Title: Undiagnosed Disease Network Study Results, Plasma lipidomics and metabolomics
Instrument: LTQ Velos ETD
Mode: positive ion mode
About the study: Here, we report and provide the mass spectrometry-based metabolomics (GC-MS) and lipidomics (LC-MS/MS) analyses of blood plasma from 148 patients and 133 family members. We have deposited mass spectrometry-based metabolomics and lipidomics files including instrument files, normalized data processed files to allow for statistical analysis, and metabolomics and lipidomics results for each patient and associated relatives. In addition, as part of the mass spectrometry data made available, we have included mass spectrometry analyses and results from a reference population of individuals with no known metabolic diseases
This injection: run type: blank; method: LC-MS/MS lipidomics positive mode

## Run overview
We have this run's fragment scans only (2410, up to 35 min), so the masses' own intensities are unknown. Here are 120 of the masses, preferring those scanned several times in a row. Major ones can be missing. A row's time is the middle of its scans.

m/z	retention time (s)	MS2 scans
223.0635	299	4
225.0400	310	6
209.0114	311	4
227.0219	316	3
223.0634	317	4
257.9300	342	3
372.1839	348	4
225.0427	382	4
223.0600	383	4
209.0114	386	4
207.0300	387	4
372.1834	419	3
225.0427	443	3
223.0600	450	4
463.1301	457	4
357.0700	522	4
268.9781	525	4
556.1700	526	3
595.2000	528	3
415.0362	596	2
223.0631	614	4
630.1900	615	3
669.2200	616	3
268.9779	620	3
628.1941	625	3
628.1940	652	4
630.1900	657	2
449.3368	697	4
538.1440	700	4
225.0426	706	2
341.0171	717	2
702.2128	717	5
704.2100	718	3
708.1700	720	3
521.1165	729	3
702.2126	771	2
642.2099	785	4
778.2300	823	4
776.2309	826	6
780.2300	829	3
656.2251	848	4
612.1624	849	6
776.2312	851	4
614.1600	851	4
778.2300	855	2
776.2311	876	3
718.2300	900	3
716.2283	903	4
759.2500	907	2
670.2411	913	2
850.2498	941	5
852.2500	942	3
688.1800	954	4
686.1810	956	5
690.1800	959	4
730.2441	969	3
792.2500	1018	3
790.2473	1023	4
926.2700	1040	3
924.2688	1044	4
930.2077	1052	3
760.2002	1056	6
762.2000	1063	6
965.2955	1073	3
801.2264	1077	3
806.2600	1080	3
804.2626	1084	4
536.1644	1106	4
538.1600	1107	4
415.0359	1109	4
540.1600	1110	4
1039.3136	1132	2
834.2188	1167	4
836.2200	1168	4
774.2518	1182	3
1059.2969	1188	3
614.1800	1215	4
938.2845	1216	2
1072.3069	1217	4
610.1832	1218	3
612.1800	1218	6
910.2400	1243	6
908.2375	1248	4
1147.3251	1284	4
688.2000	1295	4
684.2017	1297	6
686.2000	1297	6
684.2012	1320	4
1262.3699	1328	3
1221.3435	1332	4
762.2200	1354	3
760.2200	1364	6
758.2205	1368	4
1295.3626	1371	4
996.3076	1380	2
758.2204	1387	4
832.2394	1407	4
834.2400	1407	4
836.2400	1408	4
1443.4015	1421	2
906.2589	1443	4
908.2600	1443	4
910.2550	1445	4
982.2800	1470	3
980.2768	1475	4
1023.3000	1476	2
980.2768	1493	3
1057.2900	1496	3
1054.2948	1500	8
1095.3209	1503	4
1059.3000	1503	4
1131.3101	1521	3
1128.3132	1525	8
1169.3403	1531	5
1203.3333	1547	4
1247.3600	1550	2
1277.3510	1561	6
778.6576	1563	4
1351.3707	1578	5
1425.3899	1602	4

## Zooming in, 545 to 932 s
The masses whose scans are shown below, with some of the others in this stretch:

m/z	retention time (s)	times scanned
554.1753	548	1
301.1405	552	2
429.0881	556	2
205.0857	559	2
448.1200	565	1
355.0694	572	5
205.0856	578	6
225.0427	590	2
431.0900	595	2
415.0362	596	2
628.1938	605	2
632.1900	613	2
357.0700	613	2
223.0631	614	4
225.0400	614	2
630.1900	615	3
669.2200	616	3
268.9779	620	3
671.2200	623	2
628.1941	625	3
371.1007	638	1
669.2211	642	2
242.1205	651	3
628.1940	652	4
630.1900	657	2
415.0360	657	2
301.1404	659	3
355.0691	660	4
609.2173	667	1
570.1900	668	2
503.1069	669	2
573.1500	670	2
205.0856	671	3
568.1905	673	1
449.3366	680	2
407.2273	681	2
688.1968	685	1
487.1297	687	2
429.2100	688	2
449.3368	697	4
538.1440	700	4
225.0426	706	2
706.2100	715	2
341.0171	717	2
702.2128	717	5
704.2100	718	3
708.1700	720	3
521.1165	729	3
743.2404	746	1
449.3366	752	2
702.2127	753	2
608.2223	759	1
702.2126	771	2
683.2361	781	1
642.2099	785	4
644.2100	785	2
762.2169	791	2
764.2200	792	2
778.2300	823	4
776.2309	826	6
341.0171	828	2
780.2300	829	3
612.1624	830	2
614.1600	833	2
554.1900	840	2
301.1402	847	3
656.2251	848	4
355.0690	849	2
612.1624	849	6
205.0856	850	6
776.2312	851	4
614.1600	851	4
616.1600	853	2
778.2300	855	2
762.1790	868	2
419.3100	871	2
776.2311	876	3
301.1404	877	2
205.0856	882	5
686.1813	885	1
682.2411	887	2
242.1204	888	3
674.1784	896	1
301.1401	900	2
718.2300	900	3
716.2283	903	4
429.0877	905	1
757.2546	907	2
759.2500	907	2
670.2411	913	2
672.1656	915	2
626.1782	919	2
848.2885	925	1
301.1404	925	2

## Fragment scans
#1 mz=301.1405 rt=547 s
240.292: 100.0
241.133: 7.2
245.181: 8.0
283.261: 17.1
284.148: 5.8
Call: Ion formula probably C16H22NaO4+. A better scan would help confirm this.

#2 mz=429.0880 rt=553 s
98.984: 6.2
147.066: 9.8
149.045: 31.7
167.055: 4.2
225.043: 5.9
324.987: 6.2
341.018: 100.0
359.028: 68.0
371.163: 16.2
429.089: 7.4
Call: Likely siloxane background ion. Confidence 0.95.

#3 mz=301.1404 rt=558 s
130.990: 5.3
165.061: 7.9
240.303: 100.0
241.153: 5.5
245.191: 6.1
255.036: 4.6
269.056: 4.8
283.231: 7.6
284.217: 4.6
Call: The ion is C16H22NaO4+. Another ion of the same compound would help confirm this.

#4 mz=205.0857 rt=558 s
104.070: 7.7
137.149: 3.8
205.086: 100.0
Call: Ion formula probably C12H13O3+. A better scan would help confirm this.

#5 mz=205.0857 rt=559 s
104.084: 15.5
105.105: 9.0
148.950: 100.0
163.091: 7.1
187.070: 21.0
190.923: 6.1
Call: Ion formula probably C12H13O3+. A better scan would help confirm this. Much of the strong signal is not assigned to this ion.

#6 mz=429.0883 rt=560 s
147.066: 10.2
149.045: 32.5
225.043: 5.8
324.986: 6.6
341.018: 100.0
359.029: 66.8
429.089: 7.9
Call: Likely siloxane background ion. Confidence 0.95.

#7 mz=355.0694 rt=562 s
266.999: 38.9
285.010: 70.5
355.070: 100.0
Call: Likely siloxane background ion. Confidence 0.95.

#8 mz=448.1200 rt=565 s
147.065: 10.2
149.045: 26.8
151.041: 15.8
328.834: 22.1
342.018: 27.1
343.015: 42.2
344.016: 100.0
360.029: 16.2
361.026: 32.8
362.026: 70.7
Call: Formula only (level 4): C18H16ClF2N9O, [M+H]+.
Assigned peaks:
147.065 C7H7N4+
149.045 C6H5N4O+
344.016 C15H5ClF2N5O+
360.029 C13H5ClF2N9+ loss of C5H12O
361.026 C14H6ClF2N7O+•
362.026 C13H5ClF2N8O+•

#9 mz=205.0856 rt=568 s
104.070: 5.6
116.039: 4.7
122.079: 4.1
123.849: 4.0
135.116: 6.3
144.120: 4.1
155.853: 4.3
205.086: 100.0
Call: Ion formula probably C12H13O3+. A better scan would help confirm this.

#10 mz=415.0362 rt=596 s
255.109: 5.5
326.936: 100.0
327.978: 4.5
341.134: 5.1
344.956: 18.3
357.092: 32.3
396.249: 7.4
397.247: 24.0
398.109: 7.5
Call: Likely inorganic or metal-containing ion. A better scan would help confirm this. Confidence 0.78.

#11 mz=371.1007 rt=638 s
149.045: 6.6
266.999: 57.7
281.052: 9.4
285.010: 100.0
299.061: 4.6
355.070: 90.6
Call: Likely siloxane background ion. A better scan would help confirm this. Confidence 0.93.

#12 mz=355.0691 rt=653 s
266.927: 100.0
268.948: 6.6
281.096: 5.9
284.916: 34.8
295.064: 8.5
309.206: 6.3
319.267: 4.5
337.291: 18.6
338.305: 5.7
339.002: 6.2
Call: Likely siloxane background ion. A better scan would help confirm this. Confidence 0.93.

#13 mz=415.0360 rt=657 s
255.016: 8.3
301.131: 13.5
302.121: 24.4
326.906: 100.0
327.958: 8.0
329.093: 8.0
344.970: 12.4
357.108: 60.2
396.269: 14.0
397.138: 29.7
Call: Likely inorganic or metal-containing ion. A better scan would help confirm this. Confidence 0.78.

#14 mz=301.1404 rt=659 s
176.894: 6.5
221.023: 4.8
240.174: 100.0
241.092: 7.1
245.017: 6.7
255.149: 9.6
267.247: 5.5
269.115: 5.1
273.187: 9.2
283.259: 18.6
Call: Ion formula probably C16H22NaO4+. A better scan would help confirm this.

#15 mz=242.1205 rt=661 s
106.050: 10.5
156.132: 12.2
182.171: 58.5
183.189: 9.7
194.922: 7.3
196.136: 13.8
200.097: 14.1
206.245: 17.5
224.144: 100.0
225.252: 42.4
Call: Ion formula probably C12H20NO2S+. A better scan would help confirm this. Much of the strong signal is not assigned to this ion.

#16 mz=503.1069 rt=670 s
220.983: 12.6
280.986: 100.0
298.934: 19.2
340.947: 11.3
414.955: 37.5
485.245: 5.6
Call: Likely inorganic or metal-containing ion. Confidence 0.80.

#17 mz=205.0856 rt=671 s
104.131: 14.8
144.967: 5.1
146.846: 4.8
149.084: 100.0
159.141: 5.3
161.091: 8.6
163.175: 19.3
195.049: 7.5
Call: Ion formula probably C12H13O3+. A better scan would help confirm this. Much of the strong signal is not assigned to this ion.

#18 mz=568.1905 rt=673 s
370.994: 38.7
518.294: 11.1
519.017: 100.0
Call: Likely siloxane background ion. A better scan would help confirm this. Confidence 0.93.

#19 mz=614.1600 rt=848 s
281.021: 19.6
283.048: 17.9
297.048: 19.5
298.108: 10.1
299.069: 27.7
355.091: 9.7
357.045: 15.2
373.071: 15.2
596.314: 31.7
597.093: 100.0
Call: Likely siloxane background ion. A better scan would help confirm this. Confidence 0.93.

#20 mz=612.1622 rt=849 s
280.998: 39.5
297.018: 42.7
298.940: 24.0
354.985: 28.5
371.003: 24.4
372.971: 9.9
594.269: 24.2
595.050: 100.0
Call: Likely siloxane background ion. A better scan would help confirm this. Confidence 0.93.

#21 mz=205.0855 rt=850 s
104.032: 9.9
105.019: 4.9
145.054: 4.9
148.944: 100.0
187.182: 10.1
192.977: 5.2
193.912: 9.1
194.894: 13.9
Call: Ion formula probably C12H13O3+. A better scan would help confirm this. Much of the strong signal is not assigned to this ion.

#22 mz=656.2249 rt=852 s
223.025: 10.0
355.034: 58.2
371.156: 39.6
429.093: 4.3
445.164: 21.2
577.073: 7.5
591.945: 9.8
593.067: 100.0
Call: Likely siloxane background ion. A better scan would help confirm this. Confidence 0.93.

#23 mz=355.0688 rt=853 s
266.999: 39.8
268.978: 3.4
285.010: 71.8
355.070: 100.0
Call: Likely siloxane background ion. Confidence 0.95.

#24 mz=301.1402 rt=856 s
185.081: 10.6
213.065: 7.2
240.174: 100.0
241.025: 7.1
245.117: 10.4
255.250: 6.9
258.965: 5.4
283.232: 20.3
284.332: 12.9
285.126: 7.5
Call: The ion is C16H22NaO4+. Another ion of the same compound would help confirm this.

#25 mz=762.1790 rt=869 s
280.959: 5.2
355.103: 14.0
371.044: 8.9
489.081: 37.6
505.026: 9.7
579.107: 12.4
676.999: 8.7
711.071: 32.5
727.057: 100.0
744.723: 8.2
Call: Likely siloxane background ion. A better scan would help confirm this. Confidence 0.93.

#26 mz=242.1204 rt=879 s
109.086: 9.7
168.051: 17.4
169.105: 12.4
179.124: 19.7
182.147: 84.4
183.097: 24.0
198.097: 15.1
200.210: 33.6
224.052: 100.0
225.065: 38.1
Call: Ion formula probably C12H20NO2S+. A better scan would help confirm this. Much of the strong signal is not assigned to this ion.

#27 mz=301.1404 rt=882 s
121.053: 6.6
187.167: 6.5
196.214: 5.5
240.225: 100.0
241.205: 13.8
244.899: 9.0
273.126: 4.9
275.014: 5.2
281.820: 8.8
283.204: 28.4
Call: Ion formula probably C16H22NaO4+. A better scan would help confirm this.

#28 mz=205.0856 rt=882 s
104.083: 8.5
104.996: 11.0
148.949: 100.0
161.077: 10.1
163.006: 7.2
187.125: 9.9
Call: Ion formula probably C12H13O3+. A better scan would help confirm this. Much of the strong signal is not assigned to this ion.

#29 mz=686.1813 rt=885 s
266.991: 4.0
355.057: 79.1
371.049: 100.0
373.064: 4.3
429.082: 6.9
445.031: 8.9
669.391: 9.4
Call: Likely siloxane background ion. A better scan would help confirm this. Confidence 0.93.

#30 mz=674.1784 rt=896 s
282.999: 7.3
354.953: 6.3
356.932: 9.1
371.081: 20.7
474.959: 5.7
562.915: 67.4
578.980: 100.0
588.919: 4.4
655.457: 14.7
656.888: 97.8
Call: Likely siloxane background ion. A better scan would help confirm this. Confidence 0.93.

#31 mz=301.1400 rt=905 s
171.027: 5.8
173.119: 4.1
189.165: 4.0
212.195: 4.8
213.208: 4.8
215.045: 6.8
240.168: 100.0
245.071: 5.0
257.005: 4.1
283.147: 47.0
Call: The ion is C16H22NaO4+. Another ion of the same compound would help confirm this.

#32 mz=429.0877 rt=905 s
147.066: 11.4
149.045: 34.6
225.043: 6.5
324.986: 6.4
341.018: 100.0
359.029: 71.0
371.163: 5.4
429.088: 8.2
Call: Likely siloxane background ion. Confidence 0.95.

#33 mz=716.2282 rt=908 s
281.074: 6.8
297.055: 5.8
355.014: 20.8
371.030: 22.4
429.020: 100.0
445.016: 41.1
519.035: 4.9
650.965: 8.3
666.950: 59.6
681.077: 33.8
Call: Likely siloxane background ion. A better scan would help confirm this. Confidence 0.93.

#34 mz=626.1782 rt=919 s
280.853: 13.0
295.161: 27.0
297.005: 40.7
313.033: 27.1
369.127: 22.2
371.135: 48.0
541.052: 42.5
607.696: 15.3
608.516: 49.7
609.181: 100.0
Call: Likely siloxane background ion. A better scan would help confirm this. Confidence 0.93.

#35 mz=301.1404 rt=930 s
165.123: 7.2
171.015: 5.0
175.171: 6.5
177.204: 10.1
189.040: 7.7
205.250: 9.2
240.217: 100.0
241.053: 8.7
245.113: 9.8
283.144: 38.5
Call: The ion is C16H22NaO4+. Another ion of the same compound would help confirm this.

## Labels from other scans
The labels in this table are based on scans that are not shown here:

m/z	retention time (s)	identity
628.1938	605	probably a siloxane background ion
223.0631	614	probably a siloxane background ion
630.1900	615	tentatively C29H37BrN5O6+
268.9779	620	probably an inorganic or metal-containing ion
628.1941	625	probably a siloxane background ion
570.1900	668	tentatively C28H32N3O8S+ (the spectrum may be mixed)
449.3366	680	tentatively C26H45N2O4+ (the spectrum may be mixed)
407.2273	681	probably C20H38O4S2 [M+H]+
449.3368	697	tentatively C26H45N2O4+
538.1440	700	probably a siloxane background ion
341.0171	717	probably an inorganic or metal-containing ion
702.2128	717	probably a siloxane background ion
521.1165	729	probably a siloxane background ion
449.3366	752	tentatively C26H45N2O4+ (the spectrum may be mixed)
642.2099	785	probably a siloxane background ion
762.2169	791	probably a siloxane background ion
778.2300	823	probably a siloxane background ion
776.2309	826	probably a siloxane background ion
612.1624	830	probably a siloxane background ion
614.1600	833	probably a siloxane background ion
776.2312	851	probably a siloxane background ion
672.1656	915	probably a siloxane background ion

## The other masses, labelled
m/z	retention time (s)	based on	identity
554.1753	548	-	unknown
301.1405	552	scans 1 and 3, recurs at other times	tentatively C16H22NaO4+ (perhaps background, or a peak's tail)
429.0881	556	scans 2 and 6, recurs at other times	probably a siloxane background ion (perhaps background, or a peak's tail)
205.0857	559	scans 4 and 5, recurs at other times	tentatively C12H13O3+ (perhaps background, or a peak's tail)
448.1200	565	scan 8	probably C18H16ClF2N9O [M+H]+
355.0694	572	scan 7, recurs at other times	probably a siloxane background ion (perhaps background, or a peak's tail)
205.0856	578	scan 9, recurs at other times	tentatively C12H13O3+ (perhaps background, or a peak's tail)
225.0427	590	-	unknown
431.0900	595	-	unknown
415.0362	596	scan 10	probably an inorganic or metal-containing ion
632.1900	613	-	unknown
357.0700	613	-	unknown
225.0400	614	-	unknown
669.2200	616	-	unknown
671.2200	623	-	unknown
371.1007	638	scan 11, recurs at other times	probably a siloxane background ion (perhaps background, or a peak's tail)
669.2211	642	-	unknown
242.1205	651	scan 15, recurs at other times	tentatively C12H20NO2S+ (the spectrum may be mixed) (perhaps background, or a peak's tail)
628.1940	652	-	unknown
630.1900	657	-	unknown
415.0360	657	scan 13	probably an inorganic or metal-containing ion
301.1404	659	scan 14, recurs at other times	tentatively C16H22NaO4+ (perhaps background, or a peak's tail)
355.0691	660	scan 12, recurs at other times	probably a siloxane background ion (perhaps background, or a peak's tail)
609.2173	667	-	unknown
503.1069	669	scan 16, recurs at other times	probably an inorganic or metal-containing ion (perhaps background, or a peak's tail)
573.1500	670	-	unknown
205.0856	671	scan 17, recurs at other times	tentatively C12H13O3+ (the spectrum may be mixed) (perhaps background, or a peak's tail)
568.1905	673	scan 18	probably a siloxane background ion
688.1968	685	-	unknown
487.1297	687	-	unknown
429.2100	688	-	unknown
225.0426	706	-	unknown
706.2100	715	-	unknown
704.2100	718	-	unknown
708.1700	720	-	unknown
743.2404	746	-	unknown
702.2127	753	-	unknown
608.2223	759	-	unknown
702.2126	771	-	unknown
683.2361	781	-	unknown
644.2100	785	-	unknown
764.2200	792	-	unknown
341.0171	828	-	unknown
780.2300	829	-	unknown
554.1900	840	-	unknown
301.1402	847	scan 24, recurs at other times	probably C16H22NaO4+ (perhaps background, or a peak's tail)
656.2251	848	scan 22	probably a siloxane background ion
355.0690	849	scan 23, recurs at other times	probably a siloxane background ion (perhaps background, or a peak's tail)
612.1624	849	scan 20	probably a siloxane background ion
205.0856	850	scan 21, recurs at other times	tentatively C12H13O3+ (the spectrum may be mixed) (perhaps background, or a peak's tail)
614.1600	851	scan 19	probably a siloxane background ion
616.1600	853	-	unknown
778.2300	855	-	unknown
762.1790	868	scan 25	probably a siloxane background ion
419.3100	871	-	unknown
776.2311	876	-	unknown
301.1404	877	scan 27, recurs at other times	tentatively C16H22NaO4+ (perhaps background, or a peak's tail)
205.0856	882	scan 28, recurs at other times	tentatively C12H13O3+ (the spectrum may be mixed) (perhaps background, or a peak's tail)
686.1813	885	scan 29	probably a siloxane background ion
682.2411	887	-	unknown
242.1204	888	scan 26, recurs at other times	tentatively C12H20NO2S+ (the spectrum may be mixed) (perhaps background, or a peak's tail)
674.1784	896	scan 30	probably a siloxane background ion
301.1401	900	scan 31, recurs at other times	probably C16H22NaO4+ (perhaps background, or a peak's tail)
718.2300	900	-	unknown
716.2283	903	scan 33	probably a siloxane background ion
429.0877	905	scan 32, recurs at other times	probably a siloxane background ion (perhaps background, or a peak's tail)
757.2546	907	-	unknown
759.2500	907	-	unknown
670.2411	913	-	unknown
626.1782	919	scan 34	probably a siloxane background ion
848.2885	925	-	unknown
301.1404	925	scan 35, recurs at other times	probably C16H22NaO4+ (perhaps background, or a peak's tail)